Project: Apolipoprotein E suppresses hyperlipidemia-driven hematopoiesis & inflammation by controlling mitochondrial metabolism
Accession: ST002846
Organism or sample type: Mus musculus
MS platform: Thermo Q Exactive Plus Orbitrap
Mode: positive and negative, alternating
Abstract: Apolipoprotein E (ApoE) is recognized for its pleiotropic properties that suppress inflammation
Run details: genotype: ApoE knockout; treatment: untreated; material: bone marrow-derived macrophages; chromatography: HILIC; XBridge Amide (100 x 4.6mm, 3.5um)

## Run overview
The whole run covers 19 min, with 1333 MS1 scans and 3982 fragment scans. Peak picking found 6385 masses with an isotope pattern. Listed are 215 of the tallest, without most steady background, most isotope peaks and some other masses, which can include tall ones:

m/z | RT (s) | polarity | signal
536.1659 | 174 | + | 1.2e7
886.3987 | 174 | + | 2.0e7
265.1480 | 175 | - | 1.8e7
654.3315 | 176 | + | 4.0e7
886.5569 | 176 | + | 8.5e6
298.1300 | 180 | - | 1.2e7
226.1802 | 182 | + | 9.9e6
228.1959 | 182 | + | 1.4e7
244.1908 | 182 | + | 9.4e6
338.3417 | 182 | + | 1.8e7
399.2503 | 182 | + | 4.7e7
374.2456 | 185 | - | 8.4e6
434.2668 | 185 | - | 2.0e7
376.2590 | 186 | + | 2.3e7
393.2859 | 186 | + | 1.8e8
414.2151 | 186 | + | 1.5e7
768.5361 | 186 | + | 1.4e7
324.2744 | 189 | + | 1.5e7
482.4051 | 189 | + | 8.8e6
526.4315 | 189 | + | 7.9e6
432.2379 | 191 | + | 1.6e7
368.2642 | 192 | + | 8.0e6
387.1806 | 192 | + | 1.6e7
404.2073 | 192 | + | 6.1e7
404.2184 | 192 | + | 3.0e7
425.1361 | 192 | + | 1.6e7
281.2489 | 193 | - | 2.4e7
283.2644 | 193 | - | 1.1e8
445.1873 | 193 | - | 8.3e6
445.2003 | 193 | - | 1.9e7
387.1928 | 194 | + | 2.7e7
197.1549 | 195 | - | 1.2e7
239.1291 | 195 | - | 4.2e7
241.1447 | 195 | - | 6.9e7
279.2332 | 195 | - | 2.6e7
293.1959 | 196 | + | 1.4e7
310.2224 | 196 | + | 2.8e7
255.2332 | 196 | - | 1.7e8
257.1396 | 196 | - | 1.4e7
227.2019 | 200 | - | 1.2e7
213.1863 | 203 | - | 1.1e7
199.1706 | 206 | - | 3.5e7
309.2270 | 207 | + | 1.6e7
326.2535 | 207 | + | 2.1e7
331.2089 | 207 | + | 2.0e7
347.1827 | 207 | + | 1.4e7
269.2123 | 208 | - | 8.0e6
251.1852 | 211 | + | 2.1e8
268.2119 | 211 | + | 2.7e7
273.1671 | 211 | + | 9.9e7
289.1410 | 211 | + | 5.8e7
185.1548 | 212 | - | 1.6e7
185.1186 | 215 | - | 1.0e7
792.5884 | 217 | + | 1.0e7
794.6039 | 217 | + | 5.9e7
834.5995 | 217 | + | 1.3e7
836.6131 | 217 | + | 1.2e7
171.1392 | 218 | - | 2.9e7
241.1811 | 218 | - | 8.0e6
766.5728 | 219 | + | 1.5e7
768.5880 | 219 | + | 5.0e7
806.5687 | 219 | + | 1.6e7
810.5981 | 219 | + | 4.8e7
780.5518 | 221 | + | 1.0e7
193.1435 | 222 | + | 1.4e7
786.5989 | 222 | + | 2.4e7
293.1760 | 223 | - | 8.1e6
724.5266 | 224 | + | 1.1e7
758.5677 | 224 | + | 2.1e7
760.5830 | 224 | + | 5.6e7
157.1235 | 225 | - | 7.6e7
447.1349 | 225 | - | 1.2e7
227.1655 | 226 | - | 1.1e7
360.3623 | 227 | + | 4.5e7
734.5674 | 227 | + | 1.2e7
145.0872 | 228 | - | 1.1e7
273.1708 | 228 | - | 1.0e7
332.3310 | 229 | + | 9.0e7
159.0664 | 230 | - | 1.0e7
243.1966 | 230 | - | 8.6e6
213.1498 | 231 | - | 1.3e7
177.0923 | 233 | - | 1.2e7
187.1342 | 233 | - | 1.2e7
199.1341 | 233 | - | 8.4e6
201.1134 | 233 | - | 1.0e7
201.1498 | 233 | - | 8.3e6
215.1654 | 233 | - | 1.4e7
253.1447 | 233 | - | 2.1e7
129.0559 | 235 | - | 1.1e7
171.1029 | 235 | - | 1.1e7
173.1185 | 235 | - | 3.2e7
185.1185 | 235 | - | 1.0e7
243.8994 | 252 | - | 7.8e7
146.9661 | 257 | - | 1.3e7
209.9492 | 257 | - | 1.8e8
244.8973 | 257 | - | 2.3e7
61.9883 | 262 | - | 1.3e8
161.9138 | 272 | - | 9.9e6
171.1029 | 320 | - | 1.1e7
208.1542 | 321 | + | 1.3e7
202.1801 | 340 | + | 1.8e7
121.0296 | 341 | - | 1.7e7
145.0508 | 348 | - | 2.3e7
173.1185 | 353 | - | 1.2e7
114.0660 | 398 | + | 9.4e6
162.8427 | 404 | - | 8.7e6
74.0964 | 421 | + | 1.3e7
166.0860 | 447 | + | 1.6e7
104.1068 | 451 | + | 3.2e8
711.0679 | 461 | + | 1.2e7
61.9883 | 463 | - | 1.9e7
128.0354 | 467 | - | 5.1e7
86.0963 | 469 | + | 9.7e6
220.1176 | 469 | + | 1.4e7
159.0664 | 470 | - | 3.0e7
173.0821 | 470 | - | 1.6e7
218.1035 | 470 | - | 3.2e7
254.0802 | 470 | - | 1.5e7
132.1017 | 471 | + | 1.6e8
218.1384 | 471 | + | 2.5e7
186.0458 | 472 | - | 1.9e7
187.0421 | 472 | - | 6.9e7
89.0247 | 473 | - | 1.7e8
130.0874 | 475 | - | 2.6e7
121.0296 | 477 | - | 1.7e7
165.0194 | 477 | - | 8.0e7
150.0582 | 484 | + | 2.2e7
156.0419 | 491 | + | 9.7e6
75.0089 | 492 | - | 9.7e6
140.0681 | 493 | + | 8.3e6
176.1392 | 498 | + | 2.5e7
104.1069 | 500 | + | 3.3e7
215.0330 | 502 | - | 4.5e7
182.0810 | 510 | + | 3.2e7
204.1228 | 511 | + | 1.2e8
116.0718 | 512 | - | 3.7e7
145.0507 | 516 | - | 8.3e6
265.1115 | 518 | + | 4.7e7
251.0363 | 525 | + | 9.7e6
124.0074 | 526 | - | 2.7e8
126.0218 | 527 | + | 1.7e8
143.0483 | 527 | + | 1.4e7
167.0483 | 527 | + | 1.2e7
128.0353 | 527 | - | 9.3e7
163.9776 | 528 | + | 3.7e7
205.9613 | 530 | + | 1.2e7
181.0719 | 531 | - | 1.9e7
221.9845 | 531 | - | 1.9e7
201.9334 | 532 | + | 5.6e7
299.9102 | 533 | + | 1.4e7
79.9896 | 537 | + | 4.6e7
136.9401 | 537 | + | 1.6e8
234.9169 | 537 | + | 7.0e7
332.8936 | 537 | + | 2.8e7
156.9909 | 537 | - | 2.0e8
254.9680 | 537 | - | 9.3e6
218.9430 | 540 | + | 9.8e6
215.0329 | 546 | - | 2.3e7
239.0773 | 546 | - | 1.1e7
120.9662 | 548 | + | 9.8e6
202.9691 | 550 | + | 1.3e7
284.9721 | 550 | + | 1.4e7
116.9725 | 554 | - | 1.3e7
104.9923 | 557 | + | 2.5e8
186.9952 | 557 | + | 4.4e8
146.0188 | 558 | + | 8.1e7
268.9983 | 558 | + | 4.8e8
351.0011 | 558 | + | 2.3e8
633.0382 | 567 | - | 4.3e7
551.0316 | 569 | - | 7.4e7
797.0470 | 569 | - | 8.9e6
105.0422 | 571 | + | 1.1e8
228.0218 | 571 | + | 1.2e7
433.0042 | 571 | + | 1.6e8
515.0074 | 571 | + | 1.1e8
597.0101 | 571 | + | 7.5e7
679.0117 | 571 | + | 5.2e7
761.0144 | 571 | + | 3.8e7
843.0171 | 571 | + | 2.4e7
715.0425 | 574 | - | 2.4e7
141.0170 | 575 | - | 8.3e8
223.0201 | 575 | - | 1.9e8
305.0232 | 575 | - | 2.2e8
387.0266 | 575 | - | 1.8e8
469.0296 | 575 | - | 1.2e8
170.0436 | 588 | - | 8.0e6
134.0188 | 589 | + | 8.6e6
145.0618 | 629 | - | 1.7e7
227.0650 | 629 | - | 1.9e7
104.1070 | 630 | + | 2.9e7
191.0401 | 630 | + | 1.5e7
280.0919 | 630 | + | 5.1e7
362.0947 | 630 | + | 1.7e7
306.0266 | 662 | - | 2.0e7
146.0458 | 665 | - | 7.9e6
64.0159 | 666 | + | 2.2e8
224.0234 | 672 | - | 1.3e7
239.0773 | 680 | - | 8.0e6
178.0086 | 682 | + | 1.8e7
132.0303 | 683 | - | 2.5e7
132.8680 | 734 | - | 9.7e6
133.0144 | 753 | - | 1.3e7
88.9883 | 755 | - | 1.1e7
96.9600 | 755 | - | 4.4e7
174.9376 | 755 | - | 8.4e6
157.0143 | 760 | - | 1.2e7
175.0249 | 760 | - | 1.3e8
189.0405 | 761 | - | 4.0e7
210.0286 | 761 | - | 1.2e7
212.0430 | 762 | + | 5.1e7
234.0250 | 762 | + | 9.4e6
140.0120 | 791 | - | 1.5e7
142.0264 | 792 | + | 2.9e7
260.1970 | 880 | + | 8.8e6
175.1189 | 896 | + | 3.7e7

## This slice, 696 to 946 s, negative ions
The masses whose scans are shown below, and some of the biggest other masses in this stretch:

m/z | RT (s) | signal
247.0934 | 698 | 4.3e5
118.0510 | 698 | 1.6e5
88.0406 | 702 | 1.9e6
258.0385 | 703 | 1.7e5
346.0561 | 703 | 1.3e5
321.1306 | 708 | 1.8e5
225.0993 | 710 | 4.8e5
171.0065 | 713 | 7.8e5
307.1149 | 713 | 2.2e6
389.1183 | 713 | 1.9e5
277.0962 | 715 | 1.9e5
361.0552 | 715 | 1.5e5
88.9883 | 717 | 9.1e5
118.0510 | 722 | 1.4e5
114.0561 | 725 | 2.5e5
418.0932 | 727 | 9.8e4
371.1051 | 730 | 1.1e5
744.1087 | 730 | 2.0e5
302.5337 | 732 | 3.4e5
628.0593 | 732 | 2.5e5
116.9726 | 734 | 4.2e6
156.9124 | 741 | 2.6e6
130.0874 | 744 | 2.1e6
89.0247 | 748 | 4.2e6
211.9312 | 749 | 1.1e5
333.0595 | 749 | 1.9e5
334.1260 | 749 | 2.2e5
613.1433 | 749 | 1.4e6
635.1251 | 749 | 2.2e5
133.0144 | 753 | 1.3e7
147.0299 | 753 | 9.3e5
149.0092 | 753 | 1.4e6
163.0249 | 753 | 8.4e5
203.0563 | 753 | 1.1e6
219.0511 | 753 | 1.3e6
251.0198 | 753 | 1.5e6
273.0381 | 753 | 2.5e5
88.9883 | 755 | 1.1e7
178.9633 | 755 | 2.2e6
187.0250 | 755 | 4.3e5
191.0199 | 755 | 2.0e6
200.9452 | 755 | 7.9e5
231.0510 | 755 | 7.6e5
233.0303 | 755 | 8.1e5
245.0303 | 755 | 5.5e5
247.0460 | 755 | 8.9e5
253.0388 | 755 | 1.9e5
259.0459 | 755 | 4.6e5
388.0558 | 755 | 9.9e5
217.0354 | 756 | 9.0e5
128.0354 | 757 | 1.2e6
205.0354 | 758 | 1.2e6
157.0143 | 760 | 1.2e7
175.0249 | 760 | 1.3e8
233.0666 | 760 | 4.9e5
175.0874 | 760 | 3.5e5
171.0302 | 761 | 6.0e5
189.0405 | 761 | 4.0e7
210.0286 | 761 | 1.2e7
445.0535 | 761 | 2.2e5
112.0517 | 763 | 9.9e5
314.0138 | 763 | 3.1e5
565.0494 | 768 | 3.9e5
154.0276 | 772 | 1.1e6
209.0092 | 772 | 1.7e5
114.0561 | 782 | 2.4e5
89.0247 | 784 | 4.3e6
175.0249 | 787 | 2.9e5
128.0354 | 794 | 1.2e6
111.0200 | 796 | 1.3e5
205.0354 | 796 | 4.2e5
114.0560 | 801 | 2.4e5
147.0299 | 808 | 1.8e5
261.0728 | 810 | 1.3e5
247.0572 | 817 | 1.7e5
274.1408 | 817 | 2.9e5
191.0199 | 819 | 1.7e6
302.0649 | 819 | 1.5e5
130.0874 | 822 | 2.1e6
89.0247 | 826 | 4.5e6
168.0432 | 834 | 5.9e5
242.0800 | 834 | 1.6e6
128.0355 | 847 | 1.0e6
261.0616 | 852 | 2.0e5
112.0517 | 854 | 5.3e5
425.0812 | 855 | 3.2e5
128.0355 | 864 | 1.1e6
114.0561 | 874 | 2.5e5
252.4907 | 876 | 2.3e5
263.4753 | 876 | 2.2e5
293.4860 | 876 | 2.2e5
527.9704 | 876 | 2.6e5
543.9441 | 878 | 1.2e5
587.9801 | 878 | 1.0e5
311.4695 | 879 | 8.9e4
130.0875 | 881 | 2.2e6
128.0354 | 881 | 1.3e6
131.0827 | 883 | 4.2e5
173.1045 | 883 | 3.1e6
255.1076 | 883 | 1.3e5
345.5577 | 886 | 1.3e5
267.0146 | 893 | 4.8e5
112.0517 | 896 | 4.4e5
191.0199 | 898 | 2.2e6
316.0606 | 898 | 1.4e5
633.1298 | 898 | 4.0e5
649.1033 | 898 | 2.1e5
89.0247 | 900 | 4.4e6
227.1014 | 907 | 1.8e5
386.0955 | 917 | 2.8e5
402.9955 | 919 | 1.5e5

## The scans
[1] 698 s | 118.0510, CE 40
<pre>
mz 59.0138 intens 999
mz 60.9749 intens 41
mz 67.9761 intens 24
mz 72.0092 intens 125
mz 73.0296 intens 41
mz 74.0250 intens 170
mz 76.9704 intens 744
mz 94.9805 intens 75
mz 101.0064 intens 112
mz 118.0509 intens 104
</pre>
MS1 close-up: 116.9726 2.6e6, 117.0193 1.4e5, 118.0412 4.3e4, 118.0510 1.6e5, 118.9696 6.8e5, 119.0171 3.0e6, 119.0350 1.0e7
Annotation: C4H8NO3-; most likely C4H9NO3 as [M-H]-. No structure assigned.
Peak formulas, by exact mass:
- 59.0138 C2H3O2-
- 72.0092 C2H2NO2-
- 73.0296 C3H5O2-
- 74.0250 C2H4NO2-
- 118.0509 precursor
Chance of each structure for C4H9NO3 [M-H]-:
- .gamma.-Amino-.beta.-hydroxybutyric acid, NCC(O)CC(=O)O: 0.38
- threonine, CC(O)C(N)C(=O)O: 0.11
- N-ethoxy-N-hydroxyacetamide, CCON(O)C(C)=O: 0.05
- N-hydroxy-N-(2-hydroxyethyl)acetamide, CC(=O)N(O)CCO: 0.03
- not listed: 0.43

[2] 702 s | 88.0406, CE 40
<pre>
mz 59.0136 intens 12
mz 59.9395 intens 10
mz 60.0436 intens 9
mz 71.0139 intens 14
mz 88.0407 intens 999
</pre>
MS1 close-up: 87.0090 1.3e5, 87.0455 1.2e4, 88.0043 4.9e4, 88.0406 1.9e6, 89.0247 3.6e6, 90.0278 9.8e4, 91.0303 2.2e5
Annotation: Ion formula C3H6NO2-; adduct and structure open. Possibly formed in the source.
Peak formulas, by exact mass:
- 59.0136 C2H3O2-
- 71.0139 C3H3O2-
- 88.0407 precursor

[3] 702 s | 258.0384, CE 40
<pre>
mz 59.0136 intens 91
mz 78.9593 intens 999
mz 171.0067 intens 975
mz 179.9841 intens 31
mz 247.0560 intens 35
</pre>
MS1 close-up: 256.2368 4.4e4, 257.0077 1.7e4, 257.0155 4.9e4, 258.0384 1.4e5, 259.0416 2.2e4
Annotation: C6H13NO8P-; most likely C6H14NO8P as [M-H]-. No structure assigned.
Peak formulas, by exact mass:
- 59.0136 C2H3O2-
- 78.9593 O3P-
- 171.0067 C3H8O6P-
Chance of each structure for C6H14NO8P [M-H]-:
- glycero-3-phosphoserine, NC(COP(=O)(O)OCC(O)CO)C(=O)O: 0.22
- Glucosamine-1P, NC1C(OP(=O)(O)O)OC(CO)C(O)C1O: 0.08
- not listed: 0.70

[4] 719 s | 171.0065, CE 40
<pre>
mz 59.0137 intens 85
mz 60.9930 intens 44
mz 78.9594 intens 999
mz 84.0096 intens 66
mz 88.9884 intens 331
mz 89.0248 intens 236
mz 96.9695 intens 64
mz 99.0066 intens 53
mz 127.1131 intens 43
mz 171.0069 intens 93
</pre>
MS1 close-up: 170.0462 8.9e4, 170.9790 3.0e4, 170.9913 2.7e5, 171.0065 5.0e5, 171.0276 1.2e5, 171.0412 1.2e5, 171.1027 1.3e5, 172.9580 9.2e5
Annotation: Ion formula C3H8O6P-; adduct and structure open.
Peak formulas, by exact mass:
- 59.0137 C2H3O2-
- 60.9930 CHO3-
- 78.9594 O3P-
- 89.0248 C3H5O3-
- 96.9695 H2O4P-
- 171.0069 precursor

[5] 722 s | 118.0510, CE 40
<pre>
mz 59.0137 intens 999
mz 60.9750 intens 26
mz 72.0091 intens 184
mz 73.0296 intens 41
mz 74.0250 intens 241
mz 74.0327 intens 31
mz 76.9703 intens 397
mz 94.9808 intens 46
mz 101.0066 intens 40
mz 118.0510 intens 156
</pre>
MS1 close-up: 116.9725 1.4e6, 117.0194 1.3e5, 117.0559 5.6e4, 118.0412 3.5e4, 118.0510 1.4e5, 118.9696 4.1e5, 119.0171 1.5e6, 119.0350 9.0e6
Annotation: C4H8NO3-; most likely C4H9NO3 as [M-H]-. No structure assigned.
Peak formulas, by exact mass:
- 59.0137 C2H3O2-
- 72.0091 C2H2NO2-
- 73.0296 C3H5O2-
- 74.0250 C2H4NO2-
- 118.0510 precursor
Chance of each structure for C4H9NO3 [M-H]-:
- .gamma.-Amino-.beta.-hydroxybutyric acid, NCC(O)CC(=O)O: 0.38
- threonine, CC(O)C(N)C(=O)O: 0.11
- N-ethoxy-N-hydroxyacetamide, CCON(O)C(C)=O: 0.05
- N-hydroxy-N-(2-hydroxyethyl)acetamide, CC(=O)N(O)CCO: 0.03
- not listed: 0.43

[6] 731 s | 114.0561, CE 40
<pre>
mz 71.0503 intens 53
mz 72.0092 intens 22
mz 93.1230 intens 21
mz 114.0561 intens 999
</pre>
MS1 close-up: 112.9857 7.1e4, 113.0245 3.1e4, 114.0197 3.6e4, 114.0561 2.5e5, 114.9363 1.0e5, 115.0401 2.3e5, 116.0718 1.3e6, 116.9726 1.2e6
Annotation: C5H8NO2-; most likely C5H9NO2 as [M-H]-. No structure assigned.
Peak formulas, by exact mass:
- 71.0503 C4H7O-
- 72.0092 C2H2NO2-
- 114.0561 precursor

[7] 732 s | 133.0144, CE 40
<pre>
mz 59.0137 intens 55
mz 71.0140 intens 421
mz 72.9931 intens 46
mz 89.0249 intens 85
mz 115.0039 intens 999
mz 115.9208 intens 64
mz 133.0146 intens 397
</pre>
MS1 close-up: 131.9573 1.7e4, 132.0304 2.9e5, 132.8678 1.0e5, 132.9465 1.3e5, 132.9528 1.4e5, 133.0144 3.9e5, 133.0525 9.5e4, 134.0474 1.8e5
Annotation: Ion formula C4H5O5-; adduct and structure open. This scan alone may not settle the call. The spectrum may be mixed.
Peak formulas, by exact mass:
- 59.0137 C2H3O2-
- 71.0140 C3H3O2-
- 72.9931 C2HO3-
- 89.0249 C3H5O3-
- 115.0039 C4H3O4-
- 133.0146 precursor

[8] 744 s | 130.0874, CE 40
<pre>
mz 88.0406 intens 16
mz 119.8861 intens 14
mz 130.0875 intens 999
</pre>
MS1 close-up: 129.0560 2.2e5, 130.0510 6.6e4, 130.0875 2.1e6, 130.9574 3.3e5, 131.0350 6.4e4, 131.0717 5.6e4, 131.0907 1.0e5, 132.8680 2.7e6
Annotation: Ion formula C6H12NO2-; adduct and structure open. This scan alone may not settle the call.
Peak formulas, by exact mass:
- 88.0406 C3H6NO2-
- 130.0875 precursor

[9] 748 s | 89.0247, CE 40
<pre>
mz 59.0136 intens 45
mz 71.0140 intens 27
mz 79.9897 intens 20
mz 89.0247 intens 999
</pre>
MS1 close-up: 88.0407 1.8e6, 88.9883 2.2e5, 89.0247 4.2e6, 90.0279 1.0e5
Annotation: Best ion formula, uncertain: C3H5O3-.
Peak formulas, by exact mass:
- 59.0136 C2H3O2-
- 71.0140 C3H3O2-
- 89.0247 precursor
Chance of each structure for C3H6O3 [M-H]-:
- cyclopropane-1,1,2-triol, OC1CC1(O)O: 0.28
- Dihydroxyacetone, O=C(CO)CO: 0.09
- 3-hydroxypropionic acid, O=C(O)CCO: 0.08
- not listed: 0.55

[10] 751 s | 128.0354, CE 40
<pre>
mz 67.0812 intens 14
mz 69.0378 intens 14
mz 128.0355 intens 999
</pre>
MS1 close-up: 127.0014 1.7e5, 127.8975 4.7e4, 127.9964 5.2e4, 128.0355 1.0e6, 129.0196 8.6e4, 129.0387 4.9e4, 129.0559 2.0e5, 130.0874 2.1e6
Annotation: Ion formula C5H6NO3-; adduct and structure open. This scan alone may not settle the call.

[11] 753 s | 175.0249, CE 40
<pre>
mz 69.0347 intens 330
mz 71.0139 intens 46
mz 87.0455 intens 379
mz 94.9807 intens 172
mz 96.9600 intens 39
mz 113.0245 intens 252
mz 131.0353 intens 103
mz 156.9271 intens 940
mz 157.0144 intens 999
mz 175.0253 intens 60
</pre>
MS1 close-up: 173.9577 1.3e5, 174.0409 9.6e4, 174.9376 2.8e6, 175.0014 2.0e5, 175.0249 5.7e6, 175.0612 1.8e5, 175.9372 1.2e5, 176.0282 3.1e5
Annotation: Likely Tricarballylic acid, O=C(O)CC(CC(=O)O)C(=O)O (C6H8O6, [M-H]-). Likely class: Carboxylic acids and derivatives.
Peak formulas, by exact mass:
- 69.0347 C4H5O-
- 71.0139 C3H3O2-
- 87.0455 C4H7O2-
- 113.0245 C5H5O3-
- 131.0353 C5H7O4-
- 157.0144 C6H5O5-
- 175.0253 precursor
Chance of each structure for C6H8O6 [M-H]-:
- Tricarballylic acid, O=C(O)CC(CC(=O)O)C(=O)O: 0.83
- 2-(1-hydroxy-2-oxoethyl)butanedioic acid, O=CC(O)C(CC(=O)O)C(=O)O: 0.04
- not listed: 0.13

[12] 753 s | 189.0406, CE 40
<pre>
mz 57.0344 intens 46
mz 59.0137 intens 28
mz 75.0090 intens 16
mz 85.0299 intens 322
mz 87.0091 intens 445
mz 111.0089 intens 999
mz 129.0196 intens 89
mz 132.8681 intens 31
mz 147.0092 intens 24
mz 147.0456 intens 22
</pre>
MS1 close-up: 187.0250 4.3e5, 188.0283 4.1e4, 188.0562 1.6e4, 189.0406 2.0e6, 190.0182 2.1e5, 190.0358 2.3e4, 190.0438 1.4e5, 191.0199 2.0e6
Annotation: Ion formula C7H9O6-; adduct and structure open.
Peak formulas, by exact mass:
- 57.0344 C3H5O-
- 85.0299 C4H5O2-
- 87.0091 C3H3O3-
- 111.0089 C5H3O3-
- 129.0196 C5H5O4-

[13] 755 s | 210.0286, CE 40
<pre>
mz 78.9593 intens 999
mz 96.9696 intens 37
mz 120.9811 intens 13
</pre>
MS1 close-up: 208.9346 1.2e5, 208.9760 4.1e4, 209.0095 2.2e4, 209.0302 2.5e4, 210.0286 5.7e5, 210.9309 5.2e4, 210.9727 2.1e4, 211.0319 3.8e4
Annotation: Likely Phosphocreatine, CN(CC(=O)O)C(=N)NP(=O)(O)O (C4H10N3O5P, [M-H]-). Likely class: Carboxylic acids and derivatives.
Peak formulas, by exact mass:
- 78.9593 O3P- metaphosphate
Chance of each structure for C4H10N3O5P [M-H]-:
- Phosphocreatine, CN(CC(=O)O)C(=N)NP(=O)(O)O: 0.75
- not listed: 0.25

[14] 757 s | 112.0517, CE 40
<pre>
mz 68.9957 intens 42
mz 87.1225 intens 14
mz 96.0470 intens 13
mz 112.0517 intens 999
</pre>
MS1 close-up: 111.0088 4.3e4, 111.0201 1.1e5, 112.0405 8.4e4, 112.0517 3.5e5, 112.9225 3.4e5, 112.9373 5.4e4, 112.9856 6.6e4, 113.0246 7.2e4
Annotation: Ion formula C4H6N3O-; adduct and structure open.

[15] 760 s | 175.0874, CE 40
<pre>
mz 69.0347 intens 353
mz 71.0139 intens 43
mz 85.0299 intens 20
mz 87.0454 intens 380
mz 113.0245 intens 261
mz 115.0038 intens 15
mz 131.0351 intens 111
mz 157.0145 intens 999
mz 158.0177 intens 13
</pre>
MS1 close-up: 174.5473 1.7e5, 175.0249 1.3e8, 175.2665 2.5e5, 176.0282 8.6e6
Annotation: Fragments with one fitting formula: 69.0347 C4H5O-. The spectrum may be mixed.

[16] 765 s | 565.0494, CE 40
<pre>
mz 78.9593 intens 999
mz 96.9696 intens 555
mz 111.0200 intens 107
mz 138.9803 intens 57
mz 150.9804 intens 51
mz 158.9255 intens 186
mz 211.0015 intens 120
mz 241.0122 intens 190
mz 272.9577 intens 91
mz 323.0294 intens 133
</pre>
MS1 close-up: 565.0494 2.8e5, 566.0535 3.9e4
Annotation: Level 2: Uridine diphosphate glucose | C15H24N2O17P2 | [M-H]- | O=c1nc(O)ccn1C1OC(COP(=O)(O)OP(=O)(O)OC2OC(CO)C(O)C(O)C2O)C(O)C1O No standard was run, so an isomer is possible. Belongs to Pyrimidine nucleotides.
Peak formulas, by exact mass:
- 78.9593 O3P-
- 96.9696 H2O4P-
- 111.0200 C4H3N2O2-
- 138.9803 C2H4O5P-
- 150.9804 C3H4O5P-
- 211.0015 C5H8O7P-
- 241.0122 C6H10O8P-
- 323.0294 C9H12N2O9P-

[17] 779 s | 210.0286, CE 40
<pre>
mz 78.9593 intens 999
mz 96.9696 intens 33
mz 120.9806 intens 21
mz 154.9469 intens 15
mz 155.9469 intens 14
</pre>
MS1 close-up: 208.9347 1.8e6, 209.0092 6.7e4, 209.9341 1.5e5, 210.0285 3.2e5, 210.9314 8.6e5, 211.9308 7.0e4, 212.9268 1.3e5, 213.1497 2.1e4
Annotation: Likely Phosphocreatine, CN(CC(=O)O)C(=N)NP(=O)(O)O (C4H10N3O5P, [M-H]-). Likely class: Carboxylic acids and derivatives.
Peak formulas, by exact mass:
- 78.9593 O3P- metaphosphate
Chance of each structure for C4H10N3O5P [M-H]-:
- Phosphocreatine, CN(CC(=O)O)C(=N)NP(=O)(O)O: 0.75
- not listed: 0.25

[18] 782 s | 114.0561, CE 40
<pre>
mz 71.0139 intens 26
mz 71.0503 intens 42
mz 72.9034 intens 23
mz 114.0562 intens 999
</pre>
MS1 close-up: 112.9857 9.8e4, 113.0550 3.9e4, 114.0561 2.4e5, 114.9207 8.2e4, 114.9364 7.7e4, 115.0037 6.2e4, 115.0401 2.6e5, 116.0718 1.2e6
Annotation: C5H8NO2-; most likely C5H9NO2 as [M-H]-. No structure assigned.
Peak formulas, by exact mass:
- 71.0139 C3H3O2-
- 71.0503 C4H7O-
- 114.0562 precursor

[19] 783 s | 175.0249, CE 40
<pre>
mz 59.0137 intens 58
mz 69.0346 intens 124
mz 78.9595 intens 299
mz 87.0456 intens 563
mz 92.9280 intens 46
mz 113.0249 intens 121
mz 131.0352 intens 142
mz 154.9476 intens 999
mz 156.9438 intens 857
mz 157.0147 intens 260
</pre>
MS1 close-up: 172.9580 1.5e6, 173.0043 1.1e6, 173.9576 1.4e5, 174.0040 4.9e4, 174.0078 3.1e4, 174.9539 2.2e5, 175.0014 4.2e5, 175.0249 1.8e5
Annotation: Ion formula C6H7O6-; adduct and structure open. Some main peaks are unassigned, so the spectrum may be mixed. The spectrum may be mixed.

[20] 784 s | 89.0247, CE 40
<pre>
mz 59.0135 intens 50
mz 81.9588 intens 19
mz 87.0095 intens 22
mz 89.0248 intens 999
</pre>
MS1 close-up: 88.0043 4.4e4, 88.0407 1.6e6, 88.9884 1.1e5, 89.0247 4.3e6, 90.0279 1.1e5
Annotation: C3H5O3-; most likely C3H6O3 as [M-H]-. No structure assigned.
Peak formulas, by exact mass:
- 59.0135 C2H3O2-
- 89.0248 precursor

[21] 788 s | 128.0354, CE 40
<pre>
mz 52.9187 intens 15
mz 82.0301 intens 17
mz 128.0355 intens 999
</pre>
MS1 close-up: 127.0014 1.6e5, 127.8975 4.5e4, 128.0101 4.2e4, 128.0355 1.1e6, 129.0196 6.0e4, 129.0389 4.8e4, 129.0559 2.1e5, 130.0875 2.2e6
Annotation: Ion formula C5H6NO3-; adduct and structure open. This scan alone may not settle the call.
Peak formulas, by exact mass:
- 82.0301 C4H4NO-
- 128.0355 precursor

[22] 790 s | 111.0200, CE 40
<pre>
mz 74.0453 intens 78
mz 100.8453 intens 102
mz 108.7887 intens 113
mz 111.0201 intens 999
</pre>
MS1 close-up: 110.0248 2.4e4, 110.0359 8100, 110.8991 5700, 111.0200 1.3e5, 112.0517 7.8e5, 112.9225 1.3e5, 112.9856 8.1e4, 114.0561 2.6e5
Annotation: Ion formula C4H3N2O2-; adduct and structure open. This scan alone may not settle the call.

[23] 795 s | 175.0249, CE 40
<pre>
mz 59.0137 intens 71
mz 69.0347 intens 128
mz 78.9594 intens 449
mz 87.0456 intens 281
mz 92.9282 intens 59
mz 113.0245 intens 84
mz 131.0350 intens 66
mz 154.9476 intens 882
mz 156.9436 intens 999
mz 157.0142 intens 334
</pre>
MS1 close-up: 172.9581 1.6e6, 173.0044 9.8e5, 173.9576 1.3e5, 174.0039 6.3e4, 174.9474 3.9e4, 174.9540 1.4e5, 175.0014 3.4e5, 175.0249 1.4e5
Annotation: Ion formula C6H7O6-; adduct and structure open. Some main peaks are unassigned, so the spectrum may be mixed. The spectrum may be mixed.

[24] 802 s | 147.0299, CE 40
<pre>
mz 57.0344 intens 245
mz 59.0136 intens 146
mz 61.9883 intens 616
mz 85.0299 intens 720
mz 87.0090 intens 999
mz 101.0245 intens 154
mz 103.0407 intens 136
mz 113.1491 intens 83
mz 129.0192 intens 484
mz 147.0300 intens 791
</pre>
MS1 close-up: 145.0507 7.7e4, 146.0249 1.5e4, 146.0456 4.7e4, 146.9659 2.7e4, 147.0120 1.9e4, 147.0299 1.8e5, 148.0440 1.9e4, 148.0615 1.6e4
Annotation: Ion formula C5H7O5-; adduct and structure open. Likely class: Fatty Acyls.
Peak formulas, by exact mass:
- 57.0344 C3H5O-
- 59.0136 C2H3O2-
- 85.0299 C4H5O2-
- 87.0090 C3H3O3-
- 101.0245 C4H5O3-
- 103.0407 C4H7O3-
- 129.0192 C5H5O4-
- 147.0300 precursor

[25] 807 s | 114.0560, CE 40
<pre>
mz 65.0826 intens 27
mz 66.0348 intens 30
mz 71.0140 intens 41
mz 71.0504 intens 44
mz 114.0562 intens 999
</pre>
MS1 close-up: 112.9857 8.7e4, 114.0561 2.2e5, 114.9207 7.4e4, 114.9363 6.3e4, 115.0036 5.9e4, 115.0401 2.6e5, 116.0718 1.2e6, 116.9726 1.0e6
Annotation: C5H8NO2-; most likely C5H9NO2 as [M-H]-. No structure assigned.
Peak formulas, by exact mass:
- 66.0348 C4H4N-
- 71.0140 C3H3O2-
- 71.0504 C4H7O-
- 114.0562 precursor
Chance of each structure for C5H9NO2 [M-H]-:
- 2-hydroxy-3-methylbut-3-enamide, C=C(C)C(O)C(N)=O: 0.14
- not listed: 0.86

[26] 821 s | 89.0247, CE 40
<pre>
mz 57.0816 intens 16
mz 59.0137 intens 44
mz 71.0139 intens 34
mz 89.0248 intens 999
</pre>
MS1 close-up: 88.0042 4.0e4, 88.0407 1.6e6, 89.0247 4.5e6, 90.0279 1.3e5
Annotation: Best ion formula, uncertain: C3H5O3-.
Peak formulas, by exact mass:
- 59.0137 C2H3O2-
- 71.0139 C3H3O2-
- 89.0248 precursor
Chance of each structure for C3H6O3 [M-H]-:
- cyclopropane-1,1,2-triol, OC1CC1(O)O: 0.28
- Dihydroxyacetone, O=C(CO)CO: 0.10
- 2-(hydroxymethyl)oxiran-2-ol, OCC1(O)CO1: 0.10
- not listed: 0.52

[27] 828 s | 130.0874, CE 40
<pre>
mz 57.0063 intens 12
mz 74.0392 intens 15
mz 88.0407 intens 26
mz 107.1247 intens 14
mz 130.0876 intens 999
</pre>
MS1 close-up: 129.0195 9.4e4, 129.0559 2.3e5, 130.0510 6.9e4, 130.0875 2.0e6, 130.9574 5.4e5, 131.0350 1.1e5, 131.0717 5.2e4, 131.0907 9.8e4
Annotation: Ion formula C6H12NO2-; adduct and structure open.

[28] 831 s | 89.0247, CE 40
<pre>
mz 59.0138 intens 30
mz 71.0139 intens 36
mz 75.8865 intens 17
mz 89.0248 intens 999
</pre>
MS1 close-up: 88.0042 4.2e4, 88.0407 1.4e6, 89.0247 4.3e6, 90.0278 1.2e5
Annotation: C3H5O3-; most likely C3H6O3 as [M-H]-. No structure assigned.
Peak formulas, by exact mass:
- 59.0138 C2H3O2-
- 71.0139 C3H3O2-
- 89.0248 precursor
Chance of each structure for C3H6O3 [M-H]-:
- Glyceraldehyde, O=CC(O)CO: 0.36
- 3-(hydroxymethyl)oxiran-2-ol, OCC1OC1O: 0.11
- 2-(hydroxymethyl)oxiran-2-ol, OCC1(O)CO1: 0.11
- not listed: 0.42

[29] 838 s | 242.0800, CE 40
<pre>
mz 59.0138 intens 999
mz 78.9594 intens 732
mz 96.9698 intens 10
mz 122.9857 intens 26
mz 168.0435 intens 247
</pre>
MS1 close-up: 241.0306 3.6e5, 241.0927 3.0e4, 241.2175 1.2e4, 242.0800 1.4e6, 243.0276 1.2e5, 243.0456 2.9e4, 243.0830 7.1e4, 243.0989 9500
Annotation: Ion formula C7H17NO6P-; adduct and structure open.
Peak formulas, by exact mass:
- 59.0138 C2H3O2-
- 78.9594 O3P-
- 168.0435 C4H11NO4P-

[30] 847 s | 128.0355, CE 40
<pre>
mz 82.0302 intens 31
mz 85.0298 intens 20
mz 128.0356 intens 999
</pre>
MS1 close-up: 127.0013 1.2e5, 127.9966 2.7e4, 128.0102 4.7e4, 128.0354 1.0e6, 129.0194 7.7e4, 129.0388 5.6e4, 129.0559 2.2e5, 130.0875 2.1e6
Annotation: Ion formula C5H6NO3-; adduct and structure open. This scan alone may not settle the call.
Peak formulas, by exact mass:
- 82.0302 C4H4NO-
- 85.0298 C4H5O2-
- 128.0356 precursor

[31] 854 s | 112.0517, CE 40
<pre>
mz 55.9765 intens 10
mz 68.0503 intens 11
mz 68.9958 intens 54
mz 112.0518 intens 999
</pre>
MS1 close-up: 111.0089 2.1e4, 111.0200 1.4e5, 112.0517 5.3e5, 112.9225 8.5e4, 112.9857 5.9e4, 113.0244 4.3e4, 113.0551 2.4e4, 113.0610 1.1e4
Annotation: C4H6N3O-; most likely C4H7N3O as [M-H]-. No structure assigned.

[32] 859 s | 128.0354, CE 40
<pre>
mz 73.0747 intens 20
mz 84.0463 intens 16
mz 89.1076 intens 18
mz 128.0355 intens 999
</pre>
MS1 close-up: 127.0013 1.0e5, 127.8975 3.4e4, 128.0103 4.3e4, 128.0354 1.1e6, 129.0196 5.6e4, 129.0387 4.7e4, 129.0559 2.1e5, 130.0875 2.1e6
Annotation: Best ion formula, uncertain: C5H6NO3-.

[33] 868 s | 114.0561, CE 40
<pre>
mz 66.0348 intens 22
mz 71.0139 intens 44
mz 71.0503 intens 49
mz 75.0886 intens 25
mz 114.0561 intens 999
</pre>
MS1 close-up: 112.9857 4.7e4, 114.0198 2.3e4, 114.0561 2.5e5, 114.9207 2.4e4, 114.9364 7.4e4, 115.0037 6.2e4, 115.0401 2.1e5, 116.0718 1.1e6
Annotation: C5H8NO2-; most likely C5H9NO2 as [M-H]-. No structure assigned.
Peak formulas, by exact mass:
- 66.0348 C4H4N-
- 71.0139 C3H3O2-
- 71.0503 C4H7O-
- 114.0561 precursor
Chance of each structure for C5H9NO2 [M-H]-:
- 2-hydroxy-3-methylbut-3-enamide, C=C(C)C(O)C(N)=O: 0.14
- not listed: 0.86

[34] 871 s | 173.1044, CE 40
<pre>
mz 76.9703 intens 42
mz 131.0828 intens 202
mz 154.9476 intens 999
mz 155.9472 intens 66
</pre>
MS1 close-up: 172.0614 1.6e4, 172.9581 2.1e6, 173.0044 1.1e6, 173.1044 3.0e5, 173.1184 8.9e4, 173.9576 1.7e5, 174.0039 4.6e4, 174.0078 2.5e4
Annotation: Best ion formula, uncertain: C6H13N4O2-. This scan alone may not settle the call. Some main peaks are unassigned, so the spectrum may be mixed. The spectrum may be mixed.

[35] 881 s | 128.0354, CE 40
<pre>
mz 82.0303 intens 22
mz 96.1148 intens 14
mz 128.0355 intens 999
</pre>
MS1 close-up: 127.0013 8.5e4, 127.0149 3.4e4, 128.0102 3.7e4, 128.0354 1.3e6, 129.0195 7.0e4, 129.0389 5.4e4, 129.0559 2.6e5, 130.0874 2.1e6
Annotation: Ion formula C5H6NO3-; adduct and structure open. Likely class: Carboxylic acids and derivatives. This scan alone may not settle the call.
Peak formulas, by exact mass:
- 82.0303 C4H4NO-
- 128.0355 precursor

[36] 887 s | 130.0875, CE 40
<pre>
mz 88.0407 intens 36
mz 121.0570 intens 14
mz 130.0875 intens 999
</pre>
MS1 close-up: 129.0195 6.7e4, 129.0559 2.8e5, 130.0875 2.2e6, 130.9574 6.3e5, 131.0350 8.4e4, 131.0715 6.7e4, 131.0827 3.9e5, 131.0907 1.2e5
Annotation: Ion formula C6H12NO2-; adduct and structure open. This scan alone may not settle the call.
Peak formulas, by exact mass:
- 88.0407 C3H6NO2-
- 130.0875 precursor

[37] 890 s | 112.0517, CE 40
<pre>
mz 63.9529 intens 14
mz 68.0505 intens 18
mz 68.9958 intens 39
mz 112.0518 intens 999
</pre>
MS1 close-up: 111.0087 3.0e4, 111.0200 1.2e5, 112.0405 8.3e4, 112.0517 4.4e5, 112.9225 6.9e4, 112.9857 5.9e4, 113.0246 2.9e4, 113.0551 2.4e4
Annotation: C4H6N3O-; most likely C4H7N3O as [M-H]-. No structure assigned.

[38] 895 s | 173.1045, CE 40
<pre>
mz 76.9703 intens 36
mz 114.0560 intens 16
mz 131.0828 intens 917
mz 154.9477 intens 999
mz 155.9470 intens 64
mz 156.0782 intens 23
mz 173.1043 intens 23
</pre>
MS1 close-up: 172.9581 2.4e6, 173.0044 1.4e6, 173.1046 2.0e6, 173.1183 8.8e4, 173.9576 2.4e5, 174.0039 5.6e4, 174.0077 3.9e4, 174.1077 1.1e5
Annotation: Likely Arginine, NC(N)=NCCCC(N)C(=O)O (C6H14N4O2, [M-H]-). Some main peaks are unassigned, so the spectrum may be mixed. The spectrum may be mixed.

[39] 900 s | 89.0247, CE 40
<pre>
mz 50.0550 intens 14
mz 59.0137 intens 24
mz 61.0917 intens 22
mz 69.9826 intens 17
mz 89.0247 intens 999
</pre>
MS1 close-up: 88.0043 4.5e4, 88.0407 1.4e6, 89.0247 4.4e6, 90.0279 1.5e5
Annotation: Best ion formula, uncertain: C3H5O3-.

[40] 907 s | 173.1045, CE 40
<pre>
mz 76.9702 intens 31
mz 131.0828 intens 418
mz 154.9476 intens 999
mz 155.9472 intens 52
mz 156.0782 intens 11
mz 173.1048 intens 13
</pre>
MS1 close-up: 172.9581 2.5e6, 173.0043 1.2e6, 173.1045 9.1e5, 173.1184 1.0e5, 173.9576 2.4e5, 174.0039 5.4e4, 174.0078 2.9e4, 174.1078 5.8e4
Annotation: Likely Arginine, NC(N)=NCCCC(N)C(=O)O (C6H14N4O2, [M-H]-). Some main peaks are unassigned, so the spectrum may be mixed. The spectrum may be mixed.

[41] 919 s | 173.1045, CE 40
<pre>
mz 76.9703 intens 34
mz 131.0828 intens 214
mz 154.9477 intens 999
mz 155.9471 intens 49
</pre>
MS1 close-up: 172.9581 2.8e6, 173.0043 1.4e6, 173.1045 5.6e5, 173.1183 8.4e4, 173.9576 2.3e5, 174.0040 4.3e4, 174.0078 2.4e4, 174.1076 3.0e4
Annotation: Best ion formula, uncertain: C6H13N4O2-. This scan alone may not settle the call. Some main peaks are unassigned, so the spectrum may be mixed. The spectrum may be mixed.

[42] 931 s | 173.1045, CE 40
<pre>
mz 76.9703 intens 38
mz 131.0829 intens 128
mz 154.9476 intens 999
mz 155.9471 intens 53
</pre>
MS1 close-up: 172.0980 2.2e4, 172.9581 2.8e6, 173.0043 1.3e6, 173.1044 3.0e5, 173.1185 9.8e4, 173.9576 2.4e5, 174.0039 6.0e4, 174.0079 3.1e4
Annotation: Best ion formula, uncertain: C6H13N4O2-. This scan alone may not settle the call. Some main peaks are unassigned, so the spectrum may be mixed. The spectrum may be mixed.

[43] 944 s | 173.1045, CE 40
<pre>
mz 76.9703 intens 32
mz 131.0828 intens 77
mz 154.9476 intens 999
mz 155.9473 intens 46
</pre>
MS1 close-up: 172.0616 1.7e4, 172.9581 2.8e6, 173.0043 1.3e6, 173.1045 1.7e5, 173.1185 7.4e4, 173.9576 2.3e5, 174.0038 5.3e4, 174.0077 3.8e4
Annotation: C6H13N4O2-; most likely C6H14N4O2 as [M-H]-. No structure assigned. Some main peaks are unassigned, so the spectrum may be mixed. The spectrum may be mixed.

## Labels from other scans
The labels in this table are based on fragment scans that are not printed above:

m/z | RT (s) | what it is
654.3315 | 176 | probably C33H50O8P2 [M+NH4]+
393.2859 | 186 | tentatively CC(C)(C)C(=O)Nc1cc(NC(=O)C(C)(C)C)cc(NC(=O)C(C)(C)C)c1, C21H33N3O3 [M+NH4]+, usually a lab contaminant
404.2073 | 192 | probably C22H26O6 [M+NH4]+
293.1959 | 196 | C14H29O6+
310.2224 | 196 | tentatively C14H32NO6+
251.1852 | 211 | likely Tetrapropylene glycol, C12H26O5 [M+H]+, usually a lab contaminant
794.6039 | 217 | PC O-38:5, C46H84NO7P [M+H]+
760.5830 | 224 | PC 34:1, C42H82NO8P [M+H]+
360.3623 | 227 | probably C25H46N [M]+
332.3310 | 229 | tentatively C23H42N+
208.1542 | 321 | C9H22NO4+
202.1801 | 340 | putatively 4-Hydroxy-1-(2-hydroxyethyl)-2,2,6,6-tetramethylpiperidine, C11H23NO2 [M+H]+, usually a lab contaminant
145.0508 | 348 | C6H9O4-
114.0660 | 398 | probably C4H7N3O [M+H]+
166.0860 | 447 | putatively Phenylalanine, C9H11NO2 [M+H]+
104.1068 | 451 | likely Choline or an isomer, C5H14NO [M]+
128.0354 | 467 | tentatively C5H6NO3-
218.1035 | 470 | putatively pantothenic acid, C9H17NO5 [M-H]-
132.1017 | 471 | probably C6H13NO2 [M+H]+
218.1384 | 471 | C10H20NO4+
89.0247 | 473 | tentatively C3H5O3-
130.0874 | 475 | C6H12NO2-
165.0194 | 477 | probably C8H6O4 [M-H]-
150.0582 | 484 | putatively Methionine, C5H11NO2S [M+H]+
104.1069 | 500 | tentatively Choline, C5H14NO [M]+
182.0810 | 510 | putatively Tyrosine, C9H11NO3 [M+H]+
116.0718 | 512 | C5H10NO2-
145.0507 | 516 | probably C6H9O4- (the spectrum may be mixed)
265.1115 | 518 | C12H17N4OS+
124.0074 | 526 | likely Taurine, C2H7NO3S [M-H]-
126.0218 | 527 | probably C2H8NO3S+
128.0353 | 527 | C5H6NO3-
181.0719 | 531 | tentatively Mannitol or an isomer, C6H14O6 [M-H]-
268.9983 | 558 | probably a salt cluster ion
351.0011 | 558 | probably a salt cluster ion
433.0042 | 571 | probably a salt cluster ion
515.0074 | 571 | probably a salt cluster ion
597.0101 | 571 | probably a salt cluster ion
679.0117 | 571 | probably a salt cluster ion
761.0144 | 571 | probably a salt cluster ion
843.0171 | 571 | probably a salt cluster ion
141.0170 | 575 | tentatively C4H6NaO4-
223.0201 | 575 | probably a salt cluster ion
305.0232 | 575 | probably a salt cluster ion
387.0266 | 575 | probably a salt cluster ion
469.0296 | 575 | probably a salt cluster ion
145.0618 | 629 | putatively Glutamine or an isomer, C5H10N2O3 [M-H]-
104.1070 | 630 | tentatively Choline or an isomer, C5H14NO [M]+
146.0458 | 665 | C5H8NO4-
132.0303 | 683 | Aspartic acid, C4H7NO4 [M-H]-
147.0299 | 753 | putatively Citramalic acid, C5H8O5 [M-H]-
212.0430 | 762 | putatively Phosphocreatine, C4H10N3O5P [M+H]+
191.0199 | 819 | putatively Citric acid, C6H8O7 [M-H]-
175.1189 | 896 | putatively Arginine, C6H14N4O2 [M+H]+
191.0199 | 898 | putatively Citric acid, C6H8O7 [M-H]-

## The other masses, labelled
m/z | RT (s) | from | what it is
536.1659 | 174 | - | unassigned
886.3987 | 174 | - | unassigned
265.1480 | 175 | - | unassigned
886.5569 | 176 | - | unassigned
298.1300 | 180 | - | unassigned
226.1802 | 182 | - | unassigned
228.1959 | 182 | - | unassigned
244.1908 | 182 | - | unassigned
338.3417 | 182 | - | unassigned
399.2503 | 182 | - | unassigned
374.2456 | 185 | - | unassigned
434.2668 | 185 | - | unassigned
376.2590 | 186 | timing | probably [M+H]+ of the molecule that gives 393.2859 (C21H33N3O3), usually a lab contaminant
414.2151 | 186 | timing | probably [M+K]+ of the molecule that gives 393.2859 (C21H33N3O3), usually a lab contaminant
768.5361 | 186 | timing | probably [2M+NH4]+ of the molecule that gives 393.2859 (C21H33N3O3), usually a lab contaminant
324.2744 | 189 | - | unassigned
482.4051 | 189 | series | likely a PEG-type polymer or detergent, in a series with steps of C2H4O
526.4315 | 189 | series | likely a PEG-type polymer or detergent, in a series with steps of C2H4O
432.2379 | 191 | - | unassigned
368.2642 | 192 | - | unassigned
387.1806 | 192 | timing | probably [M+H]+ of the molecule that gives 404.2073 (C22H26O6)
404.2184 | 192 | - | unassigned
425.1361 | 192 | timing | probably [M+K]+ of the molecule that gives 404.2073 (C22H26O6)
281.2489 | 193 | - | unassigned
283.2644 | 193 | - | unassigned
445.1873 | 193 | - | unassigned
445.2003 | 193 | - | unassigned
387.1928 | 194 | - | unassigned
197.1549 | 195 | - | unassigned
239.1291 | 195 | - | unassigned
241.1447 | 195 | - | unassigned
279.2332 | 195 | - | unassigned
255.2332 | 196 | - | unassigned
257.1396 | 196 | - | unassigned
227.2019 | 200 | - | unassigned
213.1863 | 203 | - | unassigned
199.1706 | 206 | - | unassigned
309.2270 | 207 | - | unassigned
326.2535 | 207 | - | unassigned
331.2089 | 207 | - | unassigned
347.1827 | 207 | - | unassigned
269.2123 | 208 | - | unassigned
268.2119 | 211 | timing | probably [M+NH4]+ of the molecule that gives 251.1852 (likely Tetrapropylene glycol), usually a lab contaminant
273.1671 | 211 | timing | probably [M+Na]+ of the molecule that gives 251.1852 (likely Tetrapropylene glycol), usually a lab contaminant
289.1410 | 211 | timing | probably [M+K]+ of the molecule that gives 251.1852 (likely Tetrapropylene glycol), usually a lab contaminant
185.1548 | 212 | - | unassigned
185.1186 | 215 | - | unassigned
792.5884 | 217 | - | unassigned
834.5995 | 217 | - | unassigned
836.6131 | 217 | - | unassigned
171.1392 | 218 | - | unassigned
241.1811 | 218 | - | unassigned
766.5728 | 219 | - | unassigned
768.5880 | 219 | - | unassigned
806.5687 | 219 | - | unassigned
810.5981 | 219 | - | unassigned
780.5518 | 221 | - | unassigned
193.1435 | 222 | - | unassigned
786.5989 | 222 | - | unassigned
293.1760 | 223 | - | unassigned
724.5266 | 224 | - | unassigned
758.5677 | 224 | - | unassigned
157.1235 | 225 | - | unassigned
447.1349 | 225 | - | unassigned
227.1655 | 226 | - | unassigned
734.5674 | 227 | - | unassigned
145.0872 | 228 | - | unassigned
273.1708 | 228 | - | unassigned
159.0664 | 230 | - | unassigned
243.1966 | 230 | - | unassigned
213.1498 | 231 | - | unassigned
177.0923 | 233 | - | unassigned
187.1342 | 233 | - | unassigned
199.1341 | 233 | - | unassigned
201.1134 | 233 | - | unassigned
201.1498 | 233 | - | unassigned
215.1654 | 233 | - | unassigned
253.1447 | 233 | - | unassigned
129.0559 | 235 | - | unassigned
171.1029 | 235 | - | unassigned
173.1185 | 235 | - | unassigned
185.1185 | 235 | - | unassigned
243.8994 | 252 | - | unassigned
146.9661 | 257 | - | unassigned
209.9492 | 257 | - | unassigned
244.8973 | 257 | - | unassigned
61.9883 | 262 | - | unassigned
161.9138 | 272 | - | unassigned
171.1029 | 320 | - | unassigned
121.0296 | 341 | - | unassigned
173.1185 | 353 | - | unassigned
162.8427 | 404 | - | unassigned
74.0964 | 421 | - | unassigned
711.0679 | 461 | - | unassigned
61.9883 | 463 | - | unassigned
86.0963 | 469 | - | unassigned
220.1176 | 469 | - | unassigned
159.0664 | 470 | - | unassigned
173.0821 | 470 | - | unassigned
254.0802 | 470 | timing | probably [M+Cl]- of the molecule that gives 218.1035 (putatively pantothenic acid)
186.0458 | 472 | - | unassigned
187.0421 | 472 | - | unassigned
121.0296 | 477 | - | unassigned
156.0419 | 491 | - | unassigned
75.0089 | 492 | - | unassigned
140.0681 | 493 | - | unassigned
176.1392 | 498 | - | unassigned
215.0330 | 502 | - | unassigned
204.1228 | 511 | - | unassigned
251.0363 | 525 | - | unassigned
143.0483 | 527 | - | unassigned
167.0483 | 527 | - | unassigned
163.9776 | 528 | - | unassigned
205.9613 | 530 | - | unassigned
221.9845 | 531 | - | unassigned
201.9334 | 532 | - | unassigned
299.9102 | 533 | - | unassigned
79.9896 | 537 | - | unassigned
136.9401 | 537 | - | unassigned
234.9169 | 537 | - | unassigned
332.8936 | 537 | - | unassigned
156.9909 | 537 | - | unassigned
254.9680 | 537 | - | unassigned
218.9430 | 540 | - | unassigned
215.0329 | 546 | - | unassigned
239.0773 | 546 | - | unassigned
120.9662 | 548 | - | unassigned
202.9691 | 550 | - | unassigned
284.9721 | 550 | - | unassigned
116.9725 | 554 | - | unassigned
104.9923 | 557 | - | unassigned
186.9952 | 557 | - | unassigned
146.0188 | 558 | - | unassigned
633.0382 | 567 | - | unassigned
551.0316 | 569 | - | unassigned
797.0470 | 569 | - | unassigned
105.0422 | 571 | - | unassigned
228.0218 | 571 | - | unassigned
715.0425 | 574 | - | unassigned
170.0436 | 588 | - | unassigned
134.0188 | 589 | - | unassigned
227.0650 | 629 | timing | probably [M-H+CH3COONa]- of the molecule that gives 145.0618 (putatively Glutamine or an isomer)
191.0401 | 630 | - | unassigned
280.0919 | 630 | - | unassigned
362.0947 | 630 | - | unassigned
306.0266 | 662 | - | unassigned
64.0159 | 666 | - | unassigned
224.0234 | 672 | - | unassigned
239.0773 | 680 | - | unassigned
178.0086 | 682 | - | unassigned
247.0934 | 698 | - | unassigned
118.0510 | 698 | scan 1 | probably C4H9NO3 [M-H]-
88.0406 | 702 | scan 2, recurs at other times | C3H6NO2- (perhaps background, or a peak's tail)
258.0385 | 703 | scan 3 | probably C6H14NO8P [M-H]-
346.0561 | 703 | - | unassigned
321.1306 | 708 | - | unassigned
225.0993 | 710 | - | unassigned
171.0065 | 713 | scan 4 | C3H8O6P-
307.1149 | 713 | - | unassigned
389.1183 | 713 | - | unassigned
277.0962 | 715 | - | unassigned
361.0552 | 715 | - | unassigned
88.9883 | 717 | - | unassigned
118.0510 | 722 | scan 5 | probably C4H9NO3 [M-H]-
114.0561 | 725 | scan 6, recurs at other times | probably C5H9NO2 [M-H]- (perhaps background, or a peak's tail)
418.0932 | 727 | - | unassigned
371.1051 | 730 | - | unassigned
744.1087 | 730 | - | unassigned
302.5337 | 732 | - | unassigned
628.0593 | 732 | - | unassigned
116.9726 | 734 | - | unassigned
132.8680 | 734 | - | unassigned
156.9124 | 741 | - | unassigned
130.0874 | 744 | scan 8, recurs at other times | probably C6H12NO2- (perhaps background, or a peak's tail)
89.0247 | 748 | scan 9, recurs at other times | tentatively C3H5O3- (perhaps background, or a peak's tail)
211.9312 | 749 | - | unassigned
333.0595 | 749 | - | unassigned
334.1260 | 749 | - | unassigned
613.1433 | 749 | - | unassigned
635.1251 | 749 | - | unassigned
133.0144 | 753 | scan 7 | probably C4H5O5- (the spectrum may be mixed)
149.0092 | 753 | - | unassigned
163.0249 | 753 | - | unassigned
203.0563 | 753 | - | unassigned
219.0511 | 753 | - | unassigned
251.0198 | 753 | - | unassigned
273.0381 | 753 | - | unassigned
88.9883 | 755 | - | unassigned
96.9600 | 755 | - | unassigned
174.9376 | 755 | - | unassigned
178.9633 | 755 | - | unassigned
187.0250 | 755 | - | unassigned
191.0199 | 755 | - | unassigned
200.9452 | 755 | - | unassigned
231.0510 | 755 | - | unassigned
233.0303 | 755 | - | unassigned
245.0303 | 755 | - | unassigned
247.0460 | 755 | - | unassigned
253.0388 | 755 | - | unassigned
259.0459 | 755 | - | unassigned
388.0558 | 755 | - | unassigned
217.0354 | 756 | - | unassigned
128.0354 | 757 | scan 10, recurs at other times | probably C5H6NO3- (perhaps background, or a peak's tail)
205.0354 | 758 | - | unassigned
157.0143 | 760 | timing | probably [M-H-H2O]- of the molecule that gives 175.0249 (likely Tricarballylic acid)
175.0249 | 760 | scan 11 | likely Tricarballylic acid, C6H8O6 [M-H]-
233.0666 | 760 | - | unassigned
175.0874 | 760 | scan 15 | unassigned
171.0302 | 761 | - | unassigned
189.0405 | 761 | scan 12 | C7H9O6-
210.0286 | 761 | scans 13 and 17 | likely Phosphocreatine, C4H10N3O5P [M-H]-
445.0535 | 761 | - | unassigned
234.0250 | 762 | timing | probably [M+Na]+ of the molecule that gives 212.0430 (putatively Phosphocreatine)
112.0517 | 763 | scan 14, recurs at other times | probably C4H6N3O- (perhaps background, or a peak's tail)
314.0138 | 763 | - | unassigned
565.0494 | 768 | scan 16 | putatively Uridine diphosphate glucose or an isomer, C15H24N2O17P2 [M-H]-
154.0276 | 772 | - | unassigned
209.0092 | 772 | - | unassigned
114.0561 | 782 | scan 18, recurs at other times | probably C5H9NO2 [M-H]- (perhaps background, or a peak's tail)
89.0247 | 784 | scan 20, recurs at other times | probably C3H6O3 [M-H]- (perhaps background, or a peak's tail)
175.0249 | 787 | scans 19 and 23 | probably C6H7O6- (the spectrum may be mixed)
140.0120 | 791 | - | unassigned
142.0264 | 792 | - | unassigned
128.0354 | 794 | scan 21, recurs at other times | probably C5H6NO3- (perhaps background, or a peak's tail)
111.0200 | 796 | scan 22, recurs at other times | probably C4H3N2O2- (perhaps background, or a peak's tail)
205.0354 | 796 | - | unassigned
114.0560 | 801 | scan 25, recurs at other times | probably C5H9NO2 [M-H]- (perhaps background, or a peak's tail)
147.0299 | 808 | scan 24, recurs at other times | C5H7O5- (perhaps background, or a peak's tail)
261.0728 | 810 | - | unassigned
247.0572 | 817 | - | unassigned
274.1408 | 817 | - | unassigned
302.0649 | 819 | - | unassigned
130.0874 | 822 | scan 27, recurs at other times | probably C6H12NO2- (perhaps background, or a peak's tail)
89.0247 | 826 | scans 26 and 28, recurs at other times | probably C3H6O3 [M-H]- (perhaps background, or a peak's tail)
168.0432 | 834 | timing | probably an in-source fragment of the molecule that gives 242.0800 (C7H17NO6P-)
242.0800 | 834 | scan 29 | C7H17NO6P-
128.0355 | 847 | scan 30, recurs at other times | probably C5H6NO3- (perhaps background, or a peak's tail)
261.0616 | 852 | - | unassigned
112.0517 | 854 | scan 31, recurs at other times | probably C4H7N3O [M-H]- (perhaps background, or a peak's tail)
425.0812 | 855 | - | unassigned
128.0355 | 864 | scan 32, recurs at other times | tentatively C5H6NO3- (perhaps background, or a peak's tail)
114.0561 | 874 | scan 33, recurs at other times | probably C5H9NO2 [M-H]- (perhaps background, or a peak's tail)
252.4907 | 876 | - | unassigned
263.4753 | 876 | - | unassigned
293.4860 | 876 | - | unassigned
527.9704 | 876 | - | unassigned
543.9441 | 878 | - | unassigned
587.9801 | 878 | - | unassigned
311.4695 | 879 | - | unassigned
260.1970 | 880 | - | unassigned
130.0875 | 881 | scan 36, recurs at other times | probably C6H12NO2- (perhaps background, or a peak's tail)
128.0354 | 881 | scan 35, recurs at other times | probably C5H6NO3- (perhaps background, or a peak's tail)
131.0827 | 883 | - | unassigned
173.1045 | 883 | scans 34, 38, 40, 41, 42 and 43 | likely Arginine, C6H14N4O2 [M-H]- (the spectrum may be mixed)
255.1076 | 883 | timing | probably [M-H+CH3COONa]- of the molecule that gives 173.1045 (likely Arginine)
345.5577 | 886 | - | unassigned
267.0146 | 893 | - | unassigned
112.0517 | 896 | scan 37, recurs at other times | probably C4H7N3O [M-H]- (perhaps background, or a peak's tail)
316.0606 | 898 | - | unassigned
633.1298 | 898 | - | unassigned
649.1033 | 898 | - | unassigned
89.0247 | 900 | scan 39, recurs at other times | tentatively C3H5O3- (perhaps background, or a peak's tail)
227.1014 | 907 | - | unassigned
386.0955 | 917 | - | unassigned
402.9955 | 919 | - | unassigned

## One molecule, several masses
- At 186 s, 4 masses probably come from one molecule, tentatively CC(C)(C)C(=O)Nc1cc(NC(=O)C(C)(C)C)cc(NC(=O)C(C)(C)C)c1 (C21H33N3O3), usually a lab contaminant: 393.2859 [M+NH4]+, 376.2590 [M+H]+, 414.2151 [M+K]+ and 768.5361 [2M+NH4]+.
- At 192 s, 3 masses probably come from one molecule, C22H26O6: 404.2073 [M+NH4]+, 387.1806 [M+H]+ and 425.1361 [M+K]+.
- At 211 s, 4 masses probably come from one molecule, likely Tetrapropylene glycol (C12H26O5), usually a lab contaminant: 251.1852 [M+H]+, 273.1671 [M+Na]+, 268.2119 [M+NH4]+ and 289.1410 [M+K]+.
- At 470 s, 2 masses probably come from one molecule, putatively pantothenic acid (C9H17NO5): 218.1035 [M-H]- and 254.0802 [M+Cl]-.
- At 629 s, 2 masses probably come from one molecule, putatively Glutamine or an isomer (C5H10N2O3): 145.0618 [M-H]- and 227.0650 [M-H+CH3COONa]-.
- At 760 s, 2 masses probably come from one molecule, likely Tricarballylic acid (C6H8O6): 175.0249 [M-H]- and 157.0143 [M-H-H2O]-.
- At 762 s, 2 masses probably come from one molecule, putatively Phosphocreatine (C4H10N3O5P): 212.0430 [M+H]+ and 234.0250 [M+Na]+.
- At 883 s, 2 masses probably come from one molecule, likely Arginine (C6H14N4O2): 173.1045 [M-H]- and 255.1076 [M-H+CH3COONa]-.